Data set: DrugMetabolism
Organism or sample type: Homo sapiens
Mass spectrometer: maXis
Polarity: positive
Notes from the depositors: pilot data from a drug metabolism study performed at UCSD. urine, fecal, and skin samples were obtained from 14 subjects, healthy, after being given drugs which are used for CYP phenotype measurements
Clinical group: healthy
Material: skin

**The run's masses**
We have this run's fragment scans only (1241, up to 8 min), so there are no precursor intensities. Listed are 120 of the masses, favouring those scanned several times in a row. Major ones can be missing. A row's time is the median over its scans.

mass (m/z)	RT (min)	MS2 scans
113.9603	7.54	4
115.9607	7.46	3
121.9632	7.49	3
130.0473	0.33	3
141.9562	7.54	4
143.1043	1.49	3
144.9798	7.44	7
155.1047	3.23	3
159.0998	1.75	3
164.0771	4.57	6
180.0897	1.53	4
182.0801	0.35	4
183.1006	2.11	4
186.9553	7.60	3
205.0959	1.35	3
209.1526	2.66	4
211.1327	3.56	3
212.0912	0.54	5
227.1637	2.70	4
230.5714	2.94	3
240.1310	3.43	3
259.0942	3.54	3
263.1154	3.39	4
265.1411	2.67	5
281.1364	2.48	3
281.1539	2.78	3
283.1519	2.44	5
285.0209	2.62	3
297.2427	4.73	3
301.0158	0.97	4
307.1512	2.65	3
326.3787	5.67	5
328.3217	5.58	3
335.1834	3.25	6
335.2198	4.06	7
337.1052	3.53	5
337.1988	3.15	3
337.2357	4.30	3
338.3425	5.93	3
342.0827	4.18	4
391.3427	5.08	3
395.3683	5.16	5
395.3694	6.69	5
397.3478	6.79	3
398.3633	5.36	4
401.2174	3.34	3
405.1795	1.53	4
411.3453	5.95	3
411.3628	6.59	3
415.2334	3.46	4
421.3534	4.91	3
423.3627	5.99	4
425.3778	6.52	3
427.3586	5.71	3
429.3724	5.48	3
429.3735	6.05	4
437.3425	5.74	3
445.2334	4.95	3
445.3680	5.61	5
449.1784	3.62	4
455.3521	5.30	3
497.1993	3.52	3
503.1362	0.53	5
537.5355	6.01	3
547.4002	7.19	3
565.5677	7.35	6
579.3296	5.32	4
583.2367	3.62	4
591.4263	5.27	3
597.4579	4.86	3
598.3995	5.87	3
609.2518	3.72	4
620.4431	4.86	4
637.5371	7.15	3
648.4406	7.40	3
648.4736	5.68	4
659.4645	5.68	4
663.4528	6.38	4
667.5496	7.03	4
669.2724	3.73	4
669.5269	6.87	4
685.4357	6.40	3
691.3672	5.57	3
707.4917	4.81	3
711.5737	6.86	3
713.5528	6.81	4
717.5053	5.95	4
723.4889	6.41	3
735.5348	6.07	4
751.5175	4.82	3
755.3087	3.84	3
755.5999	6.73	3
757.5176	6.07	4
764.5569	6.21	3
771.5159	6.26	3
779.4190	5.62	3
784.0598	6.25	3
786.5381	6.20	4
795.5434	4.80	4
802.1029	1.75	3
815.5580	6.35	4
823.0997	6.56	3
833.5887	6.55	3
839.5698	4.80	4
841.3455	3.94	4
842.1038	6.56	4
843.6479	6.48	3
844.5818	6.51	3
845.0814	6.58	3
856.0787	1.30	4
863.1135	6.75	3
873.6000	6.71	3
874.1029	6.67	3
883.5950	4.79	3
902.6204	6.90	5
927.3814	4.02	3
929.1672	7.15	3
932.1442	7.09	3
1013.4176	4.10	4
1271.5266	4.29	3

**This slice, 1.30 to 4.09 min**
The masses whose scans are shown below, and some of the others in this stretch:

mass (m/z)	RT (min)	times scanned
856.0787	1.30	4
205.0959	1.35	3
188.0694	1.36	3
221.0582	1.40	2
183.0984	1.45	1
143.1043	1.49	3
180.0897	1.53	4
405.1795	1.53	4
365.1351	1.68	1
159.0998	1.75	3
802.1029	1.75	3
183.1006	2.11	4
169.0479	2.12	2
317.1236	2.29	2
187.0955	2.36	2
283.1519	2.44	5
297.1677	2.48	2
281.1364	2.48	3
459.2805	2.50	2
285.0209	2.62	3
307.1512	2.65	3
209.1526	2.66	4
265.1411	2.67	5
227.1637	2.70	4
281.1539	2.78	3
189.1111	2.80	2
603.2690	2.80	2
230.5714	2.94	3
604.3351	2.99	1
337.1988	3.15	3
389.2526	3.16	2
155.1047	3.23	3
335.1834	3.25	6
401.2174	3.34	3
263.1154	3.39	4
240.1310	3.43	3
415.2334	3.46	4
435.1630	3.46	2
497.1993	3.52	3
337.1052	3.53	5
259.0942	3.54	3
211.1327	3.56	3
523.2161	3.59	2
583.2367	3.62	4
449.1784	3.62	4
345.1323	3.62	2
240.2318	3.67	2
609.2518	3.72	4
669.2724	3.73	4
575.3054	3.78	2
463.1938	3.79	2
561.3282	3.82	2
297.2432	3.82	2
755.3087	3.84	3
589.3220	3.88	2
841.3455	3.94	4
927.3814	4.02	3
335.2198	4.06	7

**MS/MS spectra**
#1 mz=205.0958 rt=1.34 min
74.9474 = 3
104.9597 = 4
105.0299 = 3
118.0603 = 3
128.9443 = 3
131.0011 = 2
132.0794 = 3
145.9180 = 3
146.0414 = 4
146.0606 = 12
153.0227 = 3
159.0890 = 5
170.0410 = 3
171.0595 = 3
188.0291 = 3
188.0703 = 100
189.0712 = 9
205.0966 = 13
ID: Likely formula C11H12N2O2 ([M+H]+, ion C11H13N2O2+). This scan alone may not settle the call.
Possible structures for C11H12N2O2 [M+H]+ (probability): Tryptophan, NC(Cc1c[nH]c2ccccc12)C(=O)O 0.37; 2-(1H-indol-3-ylmethylamino)acetic acid, O=C(O)CNCc1c[nH]c2ccccc12 0.18; not listed 0.45
Fragment ions: 146.0606 C9H8NO+ (C2H5NO lost); 188.0703 C11H10NO2+ (NH3 lost); 205.0966 C11H13N2O2+ precursor

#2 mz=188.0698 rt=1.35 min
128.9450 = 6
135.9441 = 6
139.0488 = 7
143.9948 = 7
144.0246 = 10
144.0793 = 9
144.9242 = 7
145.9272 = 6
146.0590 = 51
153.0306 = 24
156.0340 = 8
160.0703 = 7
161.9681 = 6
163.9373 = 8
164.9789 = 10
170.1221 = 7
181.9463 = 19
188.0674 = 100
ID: Appears at about the same time as scan 1, and together they fit one molecule, C11H12N2O2, as [M+H]+ there and [M+H-NH3]+ here. Without that clue: Neutral losses: C2H2O to 146.0590, CO2 to 144.0793. No formula scored well. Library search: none.

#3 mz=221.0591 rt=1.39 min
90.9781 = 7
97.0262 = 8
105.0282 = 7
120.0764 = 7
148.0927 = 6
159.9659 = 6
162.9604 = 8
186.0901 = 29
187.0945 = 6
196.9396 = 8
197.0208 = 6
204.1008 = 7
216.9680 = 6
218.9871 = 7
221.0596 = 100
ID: Ion formula C10H10ClN4+; adduct and structure open. This scan alone may not settle the call.

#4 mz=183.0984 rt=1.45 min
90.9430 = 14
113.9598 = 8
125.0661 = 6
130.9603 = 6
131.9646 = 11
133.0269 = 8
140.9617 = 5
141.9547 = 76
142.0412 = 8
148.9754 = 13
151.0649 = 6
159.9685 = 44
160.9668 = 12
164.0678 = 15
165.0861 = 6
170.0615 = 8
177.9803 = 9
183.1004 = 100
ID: Reads as inorganic or metal-containing ion. This scan alone may not settle the call.

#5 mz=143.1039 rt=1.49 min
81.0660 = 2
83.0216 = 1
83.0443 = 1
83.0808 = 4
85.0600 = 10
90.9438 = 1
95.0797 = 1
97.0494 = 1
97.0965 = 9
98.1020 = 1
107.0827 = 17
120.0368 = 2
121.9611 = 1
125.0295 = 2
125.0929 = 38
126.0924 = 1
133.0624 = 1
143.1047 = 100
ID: Ion formula probably C6H16NaO2+. This ion alone may not settle the call.
Fragment ions: 125.0929 C6H14NaO+ (H2O lost); 143.1047 C6H16NaO2+ precursor

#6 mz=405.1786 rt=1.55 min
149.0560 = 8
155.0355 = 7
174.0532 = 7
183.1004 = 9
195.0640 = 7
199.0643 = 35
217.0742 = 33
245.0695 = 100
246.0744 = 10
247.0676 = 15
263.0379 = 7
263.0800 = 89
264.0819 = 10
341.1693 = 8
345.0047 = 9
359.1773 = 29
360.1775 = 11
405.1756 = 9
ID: Ion formula probably C24H25N2O4+. This scan alone may not settle the call.
Fragment ions: 149.0560 C4H9N2O4+; 174.0532 C10H8NO2+; 183.1004 C10H15O3+; 195.0640 C10H11O4+; 217.0742 C15H9N2+ (C9H16O4 lost); 245.0695 C16H9N2O+ (C8H16O3 lost); 247.0676 C12H11N2O4+ (C12H14 lost); 263.0800 C16H11N2O2+ (C8H14O2 lost); 359.1773 C23H23N2O2+ (CH2O2 lost); 405.1756 C24H25N2O4+ precursor

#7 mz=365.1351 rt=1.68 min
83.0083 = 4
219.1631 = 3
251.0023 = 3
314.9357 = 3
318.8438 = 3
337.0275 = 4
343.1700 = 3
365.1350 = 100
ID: Ion formula C20H22NaO5+; adduct and structure open. This ion alone may not settle the call.

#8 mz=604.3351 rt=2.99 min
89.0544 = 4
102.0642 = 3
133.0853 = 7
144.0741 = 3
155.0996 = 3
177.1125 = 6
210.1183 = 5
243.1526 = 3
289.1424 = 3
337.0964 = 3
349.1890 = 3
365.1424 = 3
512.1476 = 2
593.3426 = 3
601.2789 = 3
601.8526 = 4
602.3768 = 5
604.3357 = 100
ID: Fragments with one fitting formula: 102.0642 C3H8N3O+. No formula scored well. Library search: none.

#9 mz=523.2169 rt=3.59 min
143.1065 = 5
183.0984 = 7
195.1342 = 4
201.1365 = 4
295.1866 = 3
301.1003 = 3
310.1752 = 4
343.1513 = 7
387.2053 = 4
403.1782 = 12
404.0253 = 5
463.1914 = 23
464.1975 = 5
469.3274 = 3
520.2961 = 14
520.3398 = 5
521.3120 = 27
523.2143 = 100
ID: Ion formula probably C24H36NaO11+. This scan alone may not settle the call.

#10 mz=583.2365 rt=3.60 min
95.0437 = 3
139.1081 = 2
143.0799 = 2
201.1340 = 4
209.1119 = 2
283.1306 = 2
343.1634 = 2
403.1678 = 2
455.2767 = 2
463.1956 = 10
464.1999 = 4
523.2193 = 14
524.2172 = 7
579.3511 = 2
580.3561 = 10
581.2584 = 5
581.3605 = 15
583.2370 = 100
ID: Ion formula probably C26H40NaO13+. This scan alone may not settle the call.
Fragment ions: 139.1081 C7H16NaO+; 209.1119 C10H18NaO3+; 403.1678 C20H28NaO7+ (C6H12O6 lost); 523.2193 C26H35O11+; 583.2370 C26H40NaO13+ precursor

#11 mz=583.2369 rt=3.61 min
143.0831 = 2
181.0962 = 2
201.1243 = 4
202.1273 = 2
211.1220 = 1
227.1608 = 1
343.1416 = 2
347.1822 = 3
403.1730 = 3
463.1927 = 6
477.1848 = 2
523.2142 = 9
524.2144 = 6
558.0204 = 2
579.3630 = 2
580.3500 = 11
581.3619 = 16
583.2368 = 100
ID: Ion formula probably C26H40NaO13+. This scan alone may not settle the call.

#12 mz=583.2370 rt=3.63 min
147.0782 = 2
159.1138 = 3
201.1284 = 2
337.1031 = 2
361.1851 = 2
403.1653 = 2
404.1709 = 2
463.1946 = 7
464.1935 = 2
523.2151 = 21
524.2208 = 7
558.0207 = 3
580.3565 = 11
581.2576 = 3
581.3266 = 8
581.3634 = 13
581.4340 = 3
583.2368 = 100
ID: Ion formula probably C26H40NaO13+. This scan alone may not settle the call.

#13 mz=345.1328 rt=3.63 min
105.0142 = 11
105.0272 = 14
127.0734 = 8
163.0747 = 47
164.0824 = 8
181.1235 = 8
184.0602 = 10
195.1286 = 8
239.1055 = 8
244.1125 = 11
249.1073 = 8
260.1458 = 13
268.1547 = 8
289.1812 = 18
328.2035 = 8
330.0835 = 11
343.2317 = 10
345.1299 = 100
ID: Ion formula probably C17H22NaO6+. This scan alone may not settle the call.

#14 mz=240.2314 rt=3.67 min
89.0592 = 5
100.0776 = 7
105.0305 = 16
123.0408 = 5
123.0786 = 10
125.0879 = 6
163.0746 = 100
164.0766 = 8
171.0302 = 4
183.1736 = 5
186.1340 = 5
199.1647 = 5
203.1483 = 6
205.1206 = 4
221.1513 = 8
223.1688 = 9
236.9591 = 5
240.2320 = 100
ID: Ion formula probably C15H30NO+. Possibly formed in the source. Some main peaks are unassigned, so the spectrum may be mixed.

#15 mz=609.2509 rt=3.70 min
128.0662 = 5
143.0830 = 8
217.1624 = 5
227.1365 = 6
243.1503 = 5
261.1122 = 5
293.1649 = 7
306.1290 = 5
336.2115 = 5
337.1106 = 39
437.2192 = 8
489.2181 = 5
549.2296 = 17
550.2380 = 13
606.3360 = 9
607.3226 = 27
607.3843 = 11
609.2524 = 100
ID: Ion formula probably C28H42NaO13+. This scan alone may not settle the call.
Fragment ions: 261.1122 C15H17O4+; 437.2192 C23H33O8+ (C5H9NaO5 lost); 609.2524 C28H42NaO13+ precursor

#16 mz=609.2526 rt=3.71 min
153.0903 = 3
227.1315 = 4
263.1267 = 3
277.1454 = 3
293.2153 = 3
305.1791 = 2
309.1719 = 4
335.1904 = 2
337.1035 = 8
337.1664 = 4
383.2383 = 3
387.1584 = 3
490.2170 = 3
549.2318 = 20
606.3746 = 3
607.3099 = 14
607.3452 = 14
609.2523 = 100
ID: Ion formula probably C28H42NaO13+. This scan alone may not settle the call.

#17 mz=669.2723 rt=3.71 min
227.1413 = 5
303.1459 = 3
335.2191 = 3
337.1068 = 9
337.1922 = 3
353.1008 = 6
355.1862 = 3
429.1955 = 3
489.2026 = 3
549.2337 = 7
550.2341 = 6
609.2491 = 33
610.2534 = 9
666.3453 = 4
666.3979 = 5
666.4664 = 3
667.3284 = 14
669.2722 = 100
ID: Neutral losses: C2H4O2 to 609.2491, C6H12O6 to 489.2026. No formula scored well. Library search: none.

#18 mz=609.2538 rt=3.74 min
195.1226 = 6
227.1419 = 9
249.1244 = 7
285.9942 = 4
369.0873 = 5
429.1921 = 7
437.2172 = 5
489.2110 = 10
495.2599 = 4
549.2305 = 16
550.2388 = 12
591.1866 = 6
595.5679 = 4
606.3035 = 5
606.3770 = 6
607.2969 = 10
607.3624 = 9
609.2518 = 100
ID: Ion formula probably C28H42NaO13+. This scan alone may not settle the call.
Fragment ions: 195.1226 C8H19O5+; 429.1921 C17H33O12+ (C11H9NaO lost); 495.2599 C26H39O9+ (C2H3NaO4 lost); 609.2518 C28H42NaO13+ precursor

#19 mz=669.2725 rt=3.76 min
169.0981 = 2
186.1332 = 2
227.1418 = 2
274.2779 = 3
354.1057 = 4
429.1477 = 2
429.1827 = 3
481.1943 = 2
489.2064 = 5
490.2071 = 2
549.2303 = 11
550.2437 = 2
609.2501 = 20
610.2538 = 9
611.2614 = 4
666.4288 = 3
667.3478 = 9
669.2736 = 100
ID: Neutral losses: C2H4O2 to 609.2501, C6H12O6 to 489.2064. No formula scored well. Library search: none.

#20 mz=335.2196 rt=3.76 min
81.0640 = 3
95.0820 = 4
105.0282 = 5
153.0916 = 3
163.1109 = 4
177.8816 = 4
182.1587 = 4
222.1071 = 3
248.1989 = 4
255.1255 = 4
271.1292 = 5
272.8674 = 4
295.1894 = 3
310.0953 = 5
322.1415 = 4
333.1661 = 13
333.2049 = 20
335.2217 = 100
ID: Ion formula probably C20H31O4+. This scan alone may not settle the call.

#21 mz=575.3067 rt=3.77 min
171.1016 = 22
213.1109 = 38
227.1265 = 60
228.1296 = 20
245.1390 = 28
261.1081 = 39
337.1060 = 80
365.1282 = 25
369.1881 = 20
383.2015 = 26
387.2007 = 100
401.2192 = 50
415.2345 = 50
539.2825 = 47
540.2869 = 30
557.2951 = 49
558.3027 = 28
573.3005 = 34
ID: Ion formula probably C28H47O12+.
Fragment ions: 171.1016 C9H15O3+; 213.1109 C11H17O4+; 227.1265 C12H19O4+; 245.1390 C12H21O5+; 369.1881 C19H29O7+; 383.2015 C20H31O7+ (C8H16O5 lost); 387.2007 C19H31O8+ (C9H16O4 lost); 401.2192 C20H33O8+ (C8H14O4 lost); 415.2345 C21H35O8+ (C7H12O4 lost); 539.2825 C28H43O10+ (2 H2O lost); 557.2951 C28H45O11+ (H2O lost)

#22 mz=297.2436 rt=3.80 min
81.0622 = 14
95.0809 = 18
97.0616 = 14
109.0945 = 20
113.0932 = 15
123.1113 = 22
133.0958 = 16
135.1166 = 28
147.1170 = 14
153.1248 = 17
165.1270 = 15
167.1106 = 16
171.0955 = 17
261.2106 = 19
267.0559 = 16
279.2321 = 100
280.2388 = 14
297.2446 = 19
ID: Ion formula probably C18H33O3+.

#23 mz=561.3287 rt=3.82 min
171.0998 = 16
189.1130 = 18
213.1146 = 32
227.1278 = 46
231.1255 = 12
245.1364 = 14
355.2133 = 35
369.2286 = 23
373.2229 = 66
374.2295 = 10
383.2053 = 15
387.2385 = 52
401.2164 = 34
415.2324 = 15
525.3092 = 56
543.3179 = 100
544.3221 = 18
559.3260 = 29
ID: Neutral losses: H2O to 543.3179, 2 H2O to 525.3092. Candidate ion formulas, none certain: C29H45N4O7+ 0.19; C34H45N2O5+ 0.08. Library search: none.

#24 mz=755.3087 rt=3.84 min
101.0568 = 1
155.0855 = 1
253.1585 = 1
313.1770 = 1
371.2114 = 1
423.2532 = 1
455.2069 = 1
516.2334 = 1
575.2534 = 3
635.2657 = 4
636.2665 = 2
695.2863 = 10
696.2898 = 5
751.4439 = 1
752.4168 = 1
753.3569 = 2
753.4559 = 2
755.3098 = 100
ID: Ion formula probably C34H52NaO17+.
Fragment ions: 155.0855 C12H11+; 253.1585 C18H21O+; 695.2863 C32H48NaO15+ (C2H4O2 lost); 755.3098 C34H52NaO17+ precursor

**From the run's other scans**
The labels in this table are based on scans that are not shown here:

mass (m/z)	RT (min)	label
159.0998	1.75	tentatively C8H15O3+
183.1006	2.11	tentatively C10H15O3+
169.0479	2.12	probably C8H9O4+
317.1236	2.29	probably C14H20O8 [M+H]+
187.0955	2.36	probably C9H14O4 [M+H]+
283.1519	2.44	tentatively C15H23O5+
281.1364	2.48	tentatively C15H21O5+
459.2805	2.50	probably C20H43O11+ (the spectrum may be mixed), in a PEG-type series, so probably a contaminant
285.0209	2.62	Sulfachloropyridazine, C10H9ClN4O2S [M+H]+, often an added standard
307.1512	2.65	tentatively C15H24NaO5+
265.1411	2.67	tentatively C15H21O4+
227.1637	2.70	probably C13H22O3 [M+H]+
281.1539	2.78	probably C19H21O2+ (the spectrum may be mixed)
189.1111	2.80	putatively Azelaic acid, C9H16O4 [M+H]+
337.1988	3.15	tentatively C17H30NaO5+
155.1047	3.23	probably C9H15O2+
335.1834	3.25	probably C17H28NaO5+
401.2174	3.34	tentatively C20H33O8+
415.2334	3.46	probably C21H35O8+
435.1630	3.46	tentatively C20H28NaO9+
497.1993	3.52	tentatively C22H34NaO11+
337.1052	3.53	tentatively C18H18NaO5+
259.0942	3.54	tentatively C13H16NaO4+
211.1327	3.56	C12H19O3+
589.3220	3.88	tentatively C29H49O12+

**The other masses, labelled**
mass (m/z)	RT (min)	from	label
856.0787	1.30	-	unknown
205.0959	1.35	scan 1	probably C11H12N2O2 [M+H]+
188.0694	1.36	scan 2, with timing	probably [M+H-NH3]+ of the molecule that gives 205.0959 (C11H12N2O2)
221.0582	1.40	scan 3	probably C10H10ClN4+
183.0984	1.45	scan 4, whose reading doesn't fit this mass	unknown
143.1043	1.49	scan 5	tentatively C6H16NaO2+
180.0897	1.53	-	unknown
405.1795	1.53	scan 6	tentatively C24H25N2O4+
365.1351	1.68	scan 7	probably C20H22NaO5+
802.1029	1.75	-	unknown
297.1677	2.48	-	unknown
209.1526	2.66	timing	probably [M+H-H2O]+ of the molecule that gives 227.1637 (C13H22O3)
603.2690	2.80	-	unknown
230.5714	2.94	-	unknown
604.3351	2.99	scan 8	unknown
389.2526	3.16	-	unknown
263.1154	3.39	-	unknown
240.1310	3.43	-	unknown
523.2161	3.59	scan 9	tentatively C24H36NaO11+
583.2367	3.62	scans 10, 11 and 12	tentatively C26H40NaO13+
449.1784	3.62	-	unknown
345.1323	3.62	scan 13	tentatively C17H22NaO6+
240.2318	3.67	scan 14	tentatively C15H30NO+ (the spectrum may be mixed)
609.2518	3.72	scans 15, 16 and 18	tentatively C28H42NaO13+
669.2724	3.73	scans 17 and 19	unknown
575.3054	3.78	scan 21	tentatively C28H47O12+
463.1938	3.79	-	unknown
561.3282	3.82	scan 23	unknown
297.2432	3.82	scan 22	tentatively C18H33O3+
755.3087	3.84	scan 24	tentatively C34H52NaO17+
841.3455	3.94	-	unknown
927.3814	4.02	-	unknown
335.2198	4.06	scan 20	tentatively C20H31O4+

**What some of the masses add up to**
- At 1.35 min, 2 masses probably come from one molecule, C11H12N2O2: 205.0959 [M+H]+ and 188.0694 [M+H-NH3]+.
- At 2.70 min, 2 masses probably come from one molecule, C13H22O3: 227.1637 [M+H]+ and 209.1526 [M+H-H2O]+.